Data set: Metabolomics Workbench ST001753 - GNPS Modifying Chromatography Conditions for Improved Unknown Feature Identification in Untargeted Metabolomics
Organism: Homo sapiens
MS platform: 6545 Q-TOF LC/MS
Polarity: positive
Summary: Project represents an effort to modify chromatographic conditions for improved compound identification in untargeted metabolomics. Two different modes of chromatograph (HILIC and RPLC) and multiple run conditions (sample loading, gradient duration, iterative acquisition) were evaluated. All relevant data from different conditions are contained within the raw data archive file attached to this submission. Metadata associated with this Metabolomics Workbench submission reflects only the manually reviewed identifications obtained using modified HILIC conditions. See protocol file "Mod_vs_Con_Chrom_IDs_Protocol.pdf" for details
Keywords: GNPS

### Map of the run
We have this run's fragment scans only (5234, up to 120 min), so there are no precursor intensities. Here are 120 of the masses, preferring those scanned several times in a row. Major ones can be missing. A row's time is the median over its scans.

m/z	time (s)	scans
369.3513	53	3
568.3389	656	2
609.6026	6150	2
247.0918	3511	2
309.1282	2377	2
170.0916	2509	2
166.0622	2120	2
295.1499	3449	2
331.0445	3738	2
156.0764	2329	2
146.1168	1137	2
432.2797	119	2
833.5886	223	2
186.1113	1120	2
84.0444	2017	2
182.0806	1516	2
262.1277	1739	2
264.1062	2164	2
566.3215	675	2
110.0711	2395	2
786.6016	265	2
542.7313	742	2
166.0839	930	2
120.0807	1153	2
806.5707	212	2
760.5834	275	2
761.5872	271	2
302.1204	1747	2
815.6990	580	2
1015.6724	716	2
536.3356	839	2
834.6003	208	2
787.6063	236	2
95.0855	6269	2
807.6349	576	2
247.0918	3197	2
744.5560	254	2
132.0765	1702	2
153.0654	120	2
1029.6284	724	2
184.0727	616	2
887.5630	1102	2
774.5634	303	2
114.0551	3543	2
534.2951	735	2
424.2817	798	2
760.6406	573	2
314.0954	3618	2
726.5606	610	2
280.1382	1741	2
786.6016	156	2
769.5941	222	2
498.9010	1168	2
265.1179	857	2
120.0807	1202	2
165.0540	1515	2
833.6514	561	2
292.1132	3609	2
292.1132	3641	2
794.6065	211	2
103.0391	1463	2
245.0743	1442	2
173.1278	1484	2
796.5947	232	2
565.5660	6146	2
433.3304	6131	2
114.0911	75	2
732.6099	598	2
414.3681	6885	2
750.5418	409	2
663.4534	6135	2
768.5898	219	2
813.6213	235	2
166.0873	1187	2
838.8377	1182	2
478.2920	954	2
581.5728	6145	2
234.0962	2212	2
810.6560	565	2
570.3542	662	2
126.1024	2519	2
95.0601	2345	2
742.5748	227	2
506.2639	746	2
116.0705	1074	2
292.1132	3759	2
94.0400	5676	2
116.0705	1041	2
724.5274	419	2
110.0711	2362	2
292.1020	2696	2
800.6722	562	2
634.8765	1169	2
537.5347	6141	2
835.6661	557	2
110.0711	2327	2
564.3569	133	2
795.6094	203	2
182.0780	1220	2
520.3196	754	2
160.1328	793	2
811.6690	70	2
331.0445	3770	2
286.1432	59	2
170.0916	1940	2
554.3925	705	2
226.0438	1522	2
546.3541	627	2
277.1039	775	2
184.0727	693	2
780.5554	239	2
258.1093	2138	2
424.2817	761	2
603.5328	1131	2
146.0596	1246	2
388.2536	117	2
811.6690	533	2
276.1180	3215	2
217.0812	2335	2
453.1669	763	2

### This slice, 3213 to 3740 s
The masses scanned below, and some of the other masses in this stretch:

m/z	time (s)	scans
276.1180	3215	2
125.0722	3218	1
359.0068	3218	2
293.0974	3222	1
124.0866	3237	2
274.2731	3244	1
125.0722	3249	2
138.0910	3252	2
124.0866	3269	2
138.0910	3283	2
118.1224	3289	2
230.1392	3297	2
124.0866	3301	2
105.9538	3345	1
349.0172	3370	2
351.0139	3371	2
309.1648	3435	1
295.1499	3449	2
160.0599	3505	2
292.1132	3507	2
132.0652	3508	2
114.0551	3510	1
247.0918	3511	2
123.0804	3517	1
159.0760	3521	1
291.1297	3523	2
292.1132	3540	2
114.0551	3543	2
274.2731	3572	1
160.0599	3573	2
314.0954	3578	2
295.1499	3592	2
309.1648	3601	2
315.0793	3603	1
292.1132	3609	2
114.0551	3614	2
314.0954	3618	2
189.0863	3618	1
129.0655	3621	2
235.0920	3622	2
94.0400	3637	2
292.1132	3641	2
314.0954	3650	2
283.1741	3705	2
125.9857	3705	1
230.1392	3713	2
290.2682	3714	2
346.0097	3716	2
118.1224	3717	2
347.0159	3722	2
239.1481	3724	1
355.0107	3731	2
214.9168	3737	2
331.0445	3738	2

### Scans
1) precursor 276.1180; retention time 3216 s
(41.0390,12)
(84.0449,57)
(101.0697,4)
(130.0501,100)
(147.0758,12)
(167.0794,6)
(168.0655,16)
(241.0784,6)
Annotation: C10H17N3O6, seen as [M+H]+. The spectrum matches gamma-Glutamylglutamine, NC(=O)CCC(NC(=O)CCC(N)C(=O)O)C(=O)O (MSI level 2). Could also be Glu-Gln (NC(=O)CCC(NC(=O)C(N)CCC(=O)O)C(=O)O).
Peak assignments: m/z 84.0449 C4H6NO+ | m/z 130.0501 C5H8NO3+ | m/z 147.0758 C5H11N2O3+ | m/z 168.0655 C8H10NO3+

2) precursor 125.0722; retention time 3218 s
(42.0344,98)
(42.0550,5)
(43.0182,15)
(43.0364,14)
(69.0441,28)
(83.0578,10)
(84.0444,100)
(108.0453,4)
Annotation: The ion is C6H9N2O+. (p = 0.91).
Peak assignments: m/z 42.0344 C2H4N+ (C4H5NO lost) | m/z 43.0182 C2H3O+ (C4H6N2 lost) | m/z 69.0441 C3H5N2+ (C3H4O lost) | m/z 84.0444 C4H6NO+ (C2H3N lost)

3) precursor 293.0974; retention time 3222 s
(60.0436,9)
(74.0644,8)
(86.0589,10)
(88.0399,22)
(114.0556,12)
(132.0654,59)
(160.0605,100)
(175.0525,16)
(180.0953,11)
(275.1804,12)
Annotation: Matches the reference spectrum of EDTA. Formula C10H16N2O8, ion [M+H]+, structure O=C(O)CN(CCN(CC(=O)O)CC(=O)O)CC(=O)O. Regioisomers cannot be ruled out by MS2.
Peak assignments: m/z 60.0436 C2H6NO+ | m/z 88.0399 C3H6NO2+ | m/z 114.0556 C5H8NO2+ | m/z 132.0654 C5H10NO3+ | m/z 160.0605 C6H10NO4+ (piece *CCN(CC(=O)O)CC(=O)O)

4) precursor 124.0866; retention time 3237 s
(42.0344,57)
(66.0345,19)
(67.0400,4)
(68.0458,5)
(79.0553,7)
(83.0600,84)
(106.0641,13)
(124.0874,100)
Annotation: The ion is C6H10N3+. (p = 1.00).
Peak assignments: m/z 42.0344 C2H4N+ (C4H6N2 lost) | m/z 66.0345 C4H4N+ (C2H6N2 lost) | m/z 83.0600 C4H7N2+ (C2H3N lost) | m/z 124.0874 precursor

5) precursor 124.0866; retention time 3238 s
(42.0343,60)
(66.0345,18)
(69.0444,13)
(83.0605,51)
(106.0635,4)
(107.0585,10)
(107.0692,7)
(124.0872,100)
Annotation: The ion is C6H10N3+. (p = 1.00).
Peak assignments: m/z 42.0343 C2H4N+ (C4H6N2 lost) | m/z 66.0345 C4H4N+ (C2H6N2 lost) | m/z 69.0444 C3H5N2+ (C3H5N lost) | m/z 83.0605 C4H7N2+ (C2H3N lost) | m/z 124.0872 precursor

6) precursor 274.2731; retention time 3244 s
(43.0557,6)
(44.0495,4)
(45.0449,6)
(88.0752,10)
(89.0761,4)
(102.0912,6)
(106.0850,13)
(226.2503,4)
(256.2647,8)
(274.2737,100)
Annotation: The ion is C16H36NO2+.

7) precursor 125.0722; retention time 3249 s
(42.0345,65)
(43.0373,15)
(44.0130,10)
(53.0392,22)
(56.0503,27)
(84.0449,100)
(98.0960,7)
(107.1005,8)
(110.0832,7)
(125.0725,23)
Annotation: The ion is C6H9N2O+. (p = 0.91).
Peak assignments: m/z 42.0345 C2H4N+ (C4H5NO lost) | m/z 44.0130 CH2NO+ (C5H7N lost) | m/z 53.0392 C4H5+ (C2H4N2O lost) | m/z 56.0503 C3H6N+ (C3H3NO lost) | m/z 84.0449 C4H6NO+ (C2H3N lost)

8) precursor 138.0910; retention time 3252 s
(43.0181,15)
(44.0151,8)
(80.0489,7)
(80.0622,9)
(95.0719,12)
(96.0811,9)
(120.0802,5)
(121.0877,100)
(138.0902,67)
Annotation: The ion is C8H12NO+. (p = 0.99).
Chance of each structure: 2,4,6-Trimethylpyridine 1-oxide, Cc1cc(C)[n+]([O-])c(C)c1 as [M+H]+, p=0.17 | 1-hydroxy-3,4,5-trimethylpyridin-1-ium, Cc1c[n+](O)cc(C)c1C as [M]+, p=0.09 | 1-hydroxy-2,3,4-trimethylpyridin-1-ium, Cc1cc[n+](O)c(C)c1C as [M]+, p=0.09 | 1-hydroxy-2,3,6-trimethylpyridin-1-ium, Cc1ccc(C)[n+](O)c1C as [M]+, p=0.08 | 2,4,5-trimethyl-1-oxidopyridin-1-ium, Cc1cc(C)[n+]([O-])cc1C as [M+H]+, p=0.04 | other, p=0.53
Peak assignments: m/z 43.0181 C2H3O+ (C6H9N lost) | m/z 80.0489 C5H6N+ (C3H6O lost) | m/z 96.0811 C6H10N+ (C2H2O lost) | m/z 120.0802 C8H10N+ (H2O lost) | m/z 121.0877 C8H11N+• | m/z 138.0902 precursor

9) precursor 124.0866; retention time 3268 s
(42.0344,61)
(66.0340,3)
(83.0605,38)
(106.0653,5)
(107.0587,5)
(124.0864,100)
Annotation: The ion is C6H10N3+. (p = 1.00).
Peak assignments: m/z 42.0344 C2H4N+ (C4H6N2 lost) | m/z 66.0340 C4H4N+ (C2H6N2 lost) | m/z 83.0605 C4H7N2+ (C2H3N lost) | m/z 124.0864 precursor

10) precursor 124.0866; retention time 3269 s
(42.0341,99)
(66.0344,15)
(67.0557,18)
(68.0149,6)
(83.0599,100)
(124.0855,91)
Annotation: The ion is C6H10N3+. (p = 0.98).
Peak assignments: m/z 42.0341 C2H4N+ (C4H6N2 lost) | m/z 66.0344 C4H4N+ (C2H6N2 lost) | m/z 83.0599 C4H7N2+ (C2H3N lost) | m/z 124.0855 precursor

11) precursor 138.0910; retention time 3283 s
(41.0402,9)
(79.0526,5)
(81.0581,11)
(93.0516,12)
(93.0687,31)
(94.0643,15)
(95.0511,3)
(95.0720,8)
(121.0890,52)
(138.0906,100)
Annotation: The ion is C8H12NO+. (p = 1.00).
Chance of each structure: 2,4,6-Trimethylpyridine 1-oxide, Cc1cc(C)[n+]([O-])c(C)c1 as [M+H]+, p=0.24 | 1-hydroxy-2,4,5-trimethylpyridin-1-ium, Cc1cc(C)[n+](O)cc1C as [M]+, p=0.13 | 1-hydroxy-2,3,6-trimethylpyridin-1-ium, Cc1ccc(C)[n+](O)c1C as [M]+, p=0.09 | 1-hydroxy-2,3,4-trimethylpyridin-1-ium, Cc1cc[n+](O)c(C)c1C as [M]+, p=0.07 | 2,3,5-trimethyl-1-oxidopyridin-1-ium, Cc1cc(C)c(C)[n+]([O-])c1 as [M+H]+, p=0.04 | other, p=0.43
Peak assignments: m/z 93.0687 C7H9+ (CH3NO lost) | m/z 94.0643 C6H8N+ (C2H4O lost) | m/z 121.0890 C8H11N+• | m/z 138.0906 precursor

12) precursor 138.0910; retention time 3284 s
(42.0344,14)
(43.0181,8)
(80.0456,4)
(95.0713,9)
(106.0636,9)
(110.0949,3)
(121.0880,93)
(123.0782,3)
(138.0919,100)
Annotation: The ion is C8H12NO+. (p = 0.99).
Chance of each structure: 2,4,6-Trimethylpyridine 1-oxide, Cc1cc(C)[n+]([O-])c(C)c1 as [M+H]+, p=0.17 | 1-hydroxy-3,4,5-trimethylpyridin-1-ium, Cc1c[n+](O)cc(C)c1C as [M]+, p=0.09 | 1-hydroxy-2,3,4-trimethylpyridin-1-ium, Cc1cc[n+](O)c(C)c1C as [M]+, p=0.09 | 1-hydroxy-2,3,6-trimethylpyridin-1-ium, Cc1ccc(C)[n+](O)c1C as [M]+, p=0.08 | 2,4,5-trimethyl-1-oxidopyridin-1-ium, Cc1cc(C)[n+]([O-])cc1C as [M+H]+, p=0.04 | other, p=0.53
Peak assignments: m/z 42.0344 C2H4N+ (C6H8O lost) | m/z 43.0181 C2H3O+ (C6H9N lost) | m/z 121.0880 C8H11N+• | m/z 138.0919 precursor

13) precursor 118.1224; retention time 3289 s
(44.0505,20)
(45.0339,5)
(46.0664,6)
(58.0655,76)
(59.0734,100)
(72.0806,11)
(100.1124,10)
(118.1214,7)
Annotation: The ion is C6H16NO+. (p = 1.00). Likely class: Organonitrogen compounds.
Peak assignments: m/z 45.0339 C2H5O+ (C4H11N lost) | m/z 58.0655 C3H8N+ (C3H8O lost) | m/z 72.0806 C4H10N+ (C2H6O lost) | m/z 100.1124 C6H14N+ (H2O lost) | m/z 118.1214 precursor

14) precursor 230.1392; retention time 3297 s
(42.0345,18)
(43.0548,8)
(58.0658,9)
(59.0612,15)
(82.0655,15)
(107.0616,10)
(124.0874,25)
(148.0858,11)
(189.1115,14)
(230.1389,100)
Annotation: The ion is C12H16N5+. (p = 0.94). Likely class: Diazines.
Peak assignments: m/z 42.0345 C2H4N+ | m/z 43.0548 C3H7+ | m/z 58.0658 C3H8N+ | m/z 59.0612 C2H7N2+ | m/z 82.0655 C5H8N+ | m/z 124.0874 C6H10N3+ | m/z 148.0858 C8H10N3+ (C4H6N2 lost) | m/z 230.1389 precursor

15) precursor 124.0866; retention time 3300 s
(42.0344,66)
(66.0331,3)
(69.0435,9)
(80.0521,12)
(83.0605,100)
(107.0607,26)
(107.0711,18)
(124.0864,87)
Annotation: The ion is C6H10N3+. May be an in-source fragment. (p = 1.00).
Peak assignments: m/z 42.0344 C2H4N+ (C4H6N2 lost) | m/z 83.0605 C4H7N2+ (C2H3N lost) | m/z 107.0607 C6H7N2+ (NH3 lost) | m/z 124.0864 precursor

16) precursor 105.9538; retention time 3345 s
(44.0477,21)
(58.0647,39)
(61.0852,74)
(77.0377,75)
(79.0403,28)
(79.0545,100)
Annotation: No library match. No formula scored well.

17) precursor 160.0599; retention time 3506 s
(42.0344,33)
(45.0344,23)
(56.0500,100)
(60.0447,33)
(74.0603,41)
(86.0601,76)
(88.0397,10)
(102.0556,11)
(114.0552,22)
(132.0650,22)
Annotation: The ion is C6H10NO4+. (p = 0.99). Likely class: Carboxylic acids and derivatives.
Peak assignments: m/z 42.0344 C2H4N+ | m/z 56.0500 C3H6N+ | m/z 60.0447 C2H6NO+ | m/z 74.0603 C3H8NO+ (C3H2O3 lost) | m/z 86.0601 C4H8NO+ (C2H2O3 lost) | m/z 88.0397 C3H6NO2+ (C3H4O2 lost) | m/z 102.0556 C4H8NO2+ (C2H2O2 lost) | m/z 114.0552 C5H8NO2+ (CH2O2 lost) | m/z 132.0650 C5H10NO3+ (CO lost)

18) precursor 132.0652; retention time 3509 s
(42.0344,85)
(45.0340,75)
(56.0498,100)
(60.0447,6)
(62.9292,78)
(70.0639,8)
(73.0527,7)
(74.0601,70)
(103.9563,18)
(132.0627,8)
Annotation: The ion is C5H10NO3+. (p = 0.95).
Peak assignments: m/z 42.0344 C2H4N+ (C3H6O3 lost) | m/z 45.0340 C2H5O+ (C3H5NO2 lost) | m/z 56.0498 C3H6N+ (C2H4O3 lost) | m/z 60.0447 C2H6NO+ (C3H4O2 lost) | m/z 74.0601 C3H8NO+ (C2H2O2 lost)

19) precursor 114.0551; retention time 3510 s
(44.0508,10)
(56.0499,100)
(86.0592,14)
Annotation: The ion is C5H8NO2+. May be an in-source fragment. (p = 0.91).
Peak assignments: m/z 56.0499 C3H6N+ (C2H2O2 lost) | m/z 86.0592 C4H8NO+ (CO lost)

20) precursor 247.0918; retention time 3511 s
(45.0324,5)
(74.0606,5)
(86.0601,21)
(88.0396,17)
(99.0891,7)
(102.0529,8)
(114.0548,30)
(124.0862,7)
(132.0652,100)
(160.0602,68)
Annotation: The ion is C9H15N2O6+. (p = 1.00). Likely class: Carboxylic acids and derivatives.
Chance of each structure: O=C(O)CN(CO)CCN(CC(=O)O)CC(=O)O as [M+H-H2O]+, p=0.17 | C=[N+](CCN(CC(=O)O)CC(=O)O)CC(=O)O as [M]+, p=0.06 | other, p=0.77
Peak assignments: m/z 74.0606 C3H8NO+ | m/z 86.0601 C4H8NO+ | m/z 88.0396 C3H6NO2+ | m/z 114.0548 C5H8NO2+ | m/z 132.0652 C5H10NO3+ | m/z 160.0602 C6H10NO4+ (C3H5NO2 lost)

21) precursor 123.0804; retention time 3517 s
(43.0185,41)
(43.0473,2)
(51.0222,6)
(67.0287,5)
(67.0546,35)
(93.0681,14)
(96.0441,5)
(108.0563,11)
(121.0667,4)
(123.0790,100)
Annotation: Ion formula probably C8H11O+. (p = 0.76).
Peak assignments: m/z 43.0185 C2H3O+ (C6H8 lost) | m/z 51.0222 C4H3+ (C4H8O lost) | m/z 67.0546 C5H7+ (C3H4O lost) | m/z 108.0563 C7H8O+• | m/z 123.0790 precursor

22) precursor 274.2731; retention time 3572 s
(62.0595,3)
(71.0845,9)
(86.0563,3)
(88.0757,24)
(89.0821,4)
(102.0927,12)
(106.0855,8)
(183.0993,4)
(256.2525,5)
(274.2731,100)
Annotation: The ion is C16H36NO2+. (p = 0.99).
Peak assignments: m/z 62.0595 C2H8NO+ | m/z 71.0845 C5H11+ | m/z 88.0757 C4H10NO+ | m/z 106.0855 C4H12NO2+ | m/z 274.2731 precursor

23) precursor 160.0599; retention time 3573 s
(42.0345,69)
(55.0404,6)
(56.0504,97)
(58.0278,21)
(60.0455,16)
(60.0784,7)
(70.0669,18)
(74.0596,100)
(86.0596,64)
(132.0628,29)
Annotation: C6H10NO4+; most likely C6H9NO4 as [M+H]+. No structure assigned. A better scan would help confirm this. (p = 0.80).
Peak assignments: m/z 42.0345 C2H4N+ | m/z 58.0278 C2H4NO+ | m/z 74.0596 C3H8NO+ (C3H2O3 lost) | m/z 86.0596 C4H8NO+ (C2H2O3 lost)

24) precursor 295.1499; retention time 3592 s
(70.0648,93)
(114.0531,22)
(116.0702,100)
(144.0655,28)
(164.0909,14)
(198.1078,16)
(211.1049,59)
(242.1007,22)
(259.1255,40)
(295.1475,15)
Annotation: C11H23N2O7+; most likely C11H22N2O7 as [M+H]+. No structure assigned. (p = 0.94).
Chance of each structure for C11H22N2O7 [M+H]+: NCCCC(NCC(=O)C(O)C(O)C(O)CO)C(=O)O, p=0.15 | NC(CCCNCC(=O)C(O)C(O)C(O)CO)C(=O)O (in silico), p=0.12 | NC(CCCNCC1(O)OCC(O)C(O)C1O)C(=O)O, p=0.04 | other, p=0.69
Peak assignments: m/z 70.0648 C4H8N+ | m/z 116.0702 C5H10NO2+ | m/z 144.0655 C6H10NO3+ | m/z 164.0909 C6H14NO4+ | m/z 242.1007 C11H16NO5+ (2 H2O + NH3 lost) | m/z 295.1475 precursor

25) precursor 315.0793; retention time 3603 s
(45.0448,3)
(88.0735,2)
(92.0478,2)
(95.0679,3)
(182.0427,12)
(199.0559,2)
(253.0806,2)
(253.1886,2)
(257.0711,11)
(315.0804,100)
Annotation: [M+Na]+ of C10H16N2O8, probably EDTA, O=C(O)CN(CCN(CC(=O)O)CC(=O)O)CC(=O)O.

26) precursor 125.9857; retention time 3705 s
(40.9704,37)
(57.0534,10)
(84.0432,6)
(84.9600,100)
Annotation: Reads as calcium adduct ion (CaC3H4NO2+). (p = 0.75)

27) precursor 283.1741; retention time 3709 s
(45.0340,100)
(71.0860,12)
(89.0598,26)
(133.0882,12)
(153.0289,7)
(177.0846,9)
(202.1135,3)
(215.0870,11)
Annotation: Tentatively Hexaethylene glycol, OCCOCCOCCOCCOCCOCCO (C12H26O7, [M+H]+). (p = 0.68). Likely class: Organooxygen compounds.
Chance of each structure for C12H26O7 [M+H]+: Hexaethylene glycol, OCCOCCOCCOCCOCCOCCO, p=0.68 | other, p=0.32
Peak assignments: m/z 45.0340 C2H5O+ | m/z 71.0860 C5H11+ | m/z 89.0598 C4H9O2+

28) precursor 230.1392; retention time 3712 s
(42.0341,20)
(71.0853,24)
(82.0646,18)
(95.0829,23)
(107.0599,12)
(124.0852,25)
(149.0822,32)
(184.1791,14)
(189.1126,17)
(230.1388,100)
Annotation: The ion is C12H16N5+. (p = 0.92). Likely class: Diazines. A better scan would help confirm this.
Peak assignments: m/z 42.0341 C2H4N+ | m/z 71.0853 C5H11+ | m/z 82.0646 C5H8N+ | m/z 107.0599 C6H7N2+ | m/z 149.0822 C7H9N4+ (C5H7N lost) | m/z 189.1126 C10H13N4+ (C2H3N lost) | m/z 230.1388 precursor

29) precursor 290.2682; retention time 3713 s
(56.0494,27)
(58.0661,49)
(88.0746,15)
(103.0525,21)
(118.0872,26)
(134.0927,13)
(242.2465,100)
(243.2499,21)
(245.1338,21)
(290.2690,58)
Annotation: The ion is C16H36NO3+. A better scan would help confirm this. (p = 0.95).
Peak assignments: m/z 56.0494 C3H6N+ | m/z 88.0746 C4H10NO+ | m/z 242.2465 C15H32NO+ (CH4O2 lost) | m/z 290.2690 precursor

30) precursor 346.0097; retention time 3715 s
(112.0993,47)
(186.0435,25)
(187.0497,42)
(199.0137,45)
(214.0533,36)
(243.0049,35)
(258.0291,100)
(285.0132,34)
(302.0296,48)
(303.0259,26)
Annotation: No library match. No formula scored well.

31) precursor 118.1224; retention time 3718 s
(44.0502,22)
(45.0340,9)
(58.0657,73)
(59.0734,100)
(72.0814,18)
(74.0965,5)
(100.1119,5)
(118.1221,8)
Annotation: [M+H]+ of C6H15NO, probably N,N-Diethylethanolamine, CCN(CC)CCO. (p = 0.80).
Chance of each structure for C6H15NO [M+H]+: N,N-Diethylethanolamine, CCN(CC)CCO, p=0.80 | other, p=0.20
Peak assignments: m/z 44.0502 C2H6N+ (C4H10O lost) | m/z 45.0340 C2H5O+ (C4H11N lost) | m/z 58.0657 C3H8N+ (C3H8O lost) | m/z 72.0814 C4H10N+ (C2H6O lost) | m/z 74.0965 C4H12N+ (C2H4O lost) | m/z 100.1119 C6H14N+ (H2O lost) | m/z 118.1221 precursor

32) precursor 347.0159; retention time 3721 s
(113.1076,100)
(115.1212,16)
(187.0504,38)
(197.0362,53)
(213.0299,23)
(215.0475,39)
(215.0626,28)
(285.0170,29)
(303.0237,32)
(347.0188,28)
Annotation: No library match. No formula scored well. Small ions: 113.1076 C6H13N2+.

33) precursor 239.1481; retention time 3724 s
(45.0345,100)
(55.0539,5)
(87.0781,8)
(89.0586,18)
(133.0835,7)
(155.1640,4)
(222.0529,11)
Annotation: The ion is C10H23O6+. A better scan would help confirm this.

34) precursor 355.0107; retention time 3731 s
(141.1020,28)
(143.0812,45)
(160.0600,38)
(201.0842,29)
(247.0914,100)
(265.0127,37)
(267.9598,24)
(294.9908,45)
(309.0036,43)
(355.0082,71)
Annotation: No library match. No formula scored well. Neutral losses: C2H4O2 to 294.9908. Small ions: 143.0812 C6H11N2O2+.

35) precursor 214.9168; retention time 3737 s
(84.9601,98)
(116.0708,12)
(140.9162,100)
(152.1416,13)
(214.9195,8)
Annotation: Reads as inorganic or metal-containing ion. (p = 0.80)

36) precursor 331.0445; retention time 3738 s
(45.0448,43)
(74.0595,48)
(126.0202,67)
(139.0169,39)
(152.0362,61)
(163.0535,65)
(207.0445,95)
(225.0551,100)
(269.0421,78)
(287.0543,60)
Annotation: Reads as calcium adduct ion (CaC10H15N2O8+). A better scan would help confirm this. (p = 0.78)

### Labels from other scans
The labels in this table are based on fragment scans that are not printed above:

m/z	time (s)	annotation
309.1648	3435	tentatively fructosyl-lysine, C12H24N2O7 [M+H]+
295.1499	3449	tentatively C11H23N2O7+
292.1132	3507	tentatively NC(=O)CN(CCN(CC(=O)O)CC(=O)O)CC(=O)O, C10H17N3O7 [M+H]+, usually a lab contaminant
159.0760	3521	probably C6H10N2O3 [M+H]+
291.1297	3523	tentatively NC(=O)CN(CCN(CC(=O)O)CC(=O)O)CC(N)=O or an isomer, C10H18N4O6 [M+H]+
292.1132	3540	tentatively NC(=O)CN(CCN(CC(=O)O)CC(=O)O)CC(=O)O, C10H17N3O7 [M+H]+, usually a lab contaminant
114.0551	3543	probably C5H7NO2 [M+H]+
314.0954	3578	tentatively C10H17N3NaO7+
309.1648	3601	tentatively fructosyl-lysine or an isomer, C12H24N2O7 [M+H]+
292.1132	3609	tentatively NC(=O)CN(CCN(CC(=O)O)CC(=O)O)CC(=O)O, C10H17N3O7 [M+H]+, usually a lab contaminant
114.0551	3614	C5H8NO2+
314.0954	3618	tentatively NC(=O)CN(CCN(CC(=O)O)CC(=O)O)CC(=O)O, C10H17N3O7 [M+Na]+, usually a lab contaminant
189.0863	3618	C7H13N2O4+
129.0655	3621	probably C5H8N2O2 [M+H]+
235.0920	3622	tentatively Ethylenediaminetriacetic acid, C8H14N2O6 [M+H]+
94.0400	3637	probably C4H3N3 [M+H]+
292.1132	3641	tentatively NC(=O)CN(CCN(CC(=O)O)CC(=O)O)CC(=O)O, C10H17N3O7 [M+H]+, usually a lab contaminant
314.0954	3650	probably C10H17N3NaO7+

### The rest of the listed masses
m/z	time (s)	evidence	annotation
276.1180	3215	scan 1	putatively gamma-Glutamylglutamine or an isomer, C10H17N3O6 [M+H]+
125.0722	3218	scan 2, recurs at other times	C6H9N2O+ (perhaps background, or a peak's tail)
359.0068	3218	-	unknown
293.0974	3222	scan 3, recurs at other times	putatively EDTA, C10H16N2O8 [M+H]+, usually a lab contaminant (perhaps background, or a peak's tail)
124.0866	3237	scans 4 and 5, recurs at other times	C6H10N3+ (perhaps background, or a peak's tail)
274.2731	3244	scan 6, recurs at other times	probably C16H36NO2+ (perhaps background, or a peak's tail)
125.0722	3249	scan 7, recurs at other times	C6H9N2O+ (perhaps background, or a peak's tail)
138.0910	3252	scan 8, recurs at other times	C8H12NO+ (perhaps background, or a peak's tail)
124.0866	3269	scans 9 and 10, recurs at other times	C6H10N3+ (perhaps background, or a peak's tail)
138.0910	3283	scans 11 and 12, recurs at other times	C8H12NO+ (perhaps background, or a peak's tail)
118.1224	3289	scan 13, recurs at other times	C6H16NO+ (perhaps background, or a peak's tail)
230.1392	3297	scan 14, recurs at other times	C12H16N5+ (perhaps background, or a peak's tail)
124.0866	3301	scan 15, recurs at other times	C6H10N3+ (perhaps background, or a peak's tail)
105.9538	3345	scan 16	unknown
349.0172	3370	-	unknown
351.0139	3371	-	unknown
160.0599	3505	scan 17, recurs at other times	C6H10NO4+ (perhaps background, or a peak's tail)
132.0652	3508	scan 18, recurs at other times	C5H10NO3+ (perhaps background, or a peak's tail)
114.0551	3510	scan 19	C5H8NO2+
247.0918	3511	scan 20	C9H15N2O6+
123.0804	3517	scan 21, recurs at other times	tentatively C8H11O+ (perhaps background, or a peak's tail)
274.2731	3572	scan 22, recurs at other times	C16H36NO2+ (perhaps background, or a peak's tail)
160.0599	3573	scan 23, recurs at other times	probably C6H9NO4 [M+H]+ (perhaps background, or a peak's tail)
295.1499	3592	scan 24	probably C11H22N2O7 [M+H]+
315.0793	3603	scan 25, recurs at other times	likely EDTA, C10H16N2O8 [M+Na]+, usually a lab contaminant (perhaps background, or a peak's tail)
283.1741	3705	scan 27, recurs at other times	tentatively Hexaethylene glycol, C12H26O7 [M+H]+, usually a lab contaminant (perhaps background, or a peak's tail)
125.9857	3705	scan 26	probably a calcium adduct ion
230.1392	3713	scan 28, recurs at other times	probably C12H16N5+ (perhaps background, or a peak's tail)
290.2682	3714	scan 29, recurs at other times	probably C16H36NO3+ (perhaps background, or a peak's tail)
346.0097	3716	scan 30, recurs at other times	unknown (perhaps background, or a peak's tail)
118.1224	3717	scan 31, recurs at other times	likely N,N-Diethylethanolamine, C6H15NO [M+H]+, usually a lab contaminant (perhaps background, or a peak's tail)
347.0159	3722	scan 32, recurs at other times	unknown (perhaps background, or a peak's tail)
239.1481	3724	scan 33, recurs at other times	probably C10H23O6+ (perhaps background, or a peak's tail)
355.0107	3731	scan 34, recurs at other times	unknown (perhaps background, or a peak's tail)
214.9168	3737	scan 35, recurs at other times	probably an inorganic or metal-containing ion (perhaps background, or a peak's tail)
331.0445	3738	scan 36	probably a calcium adduct ion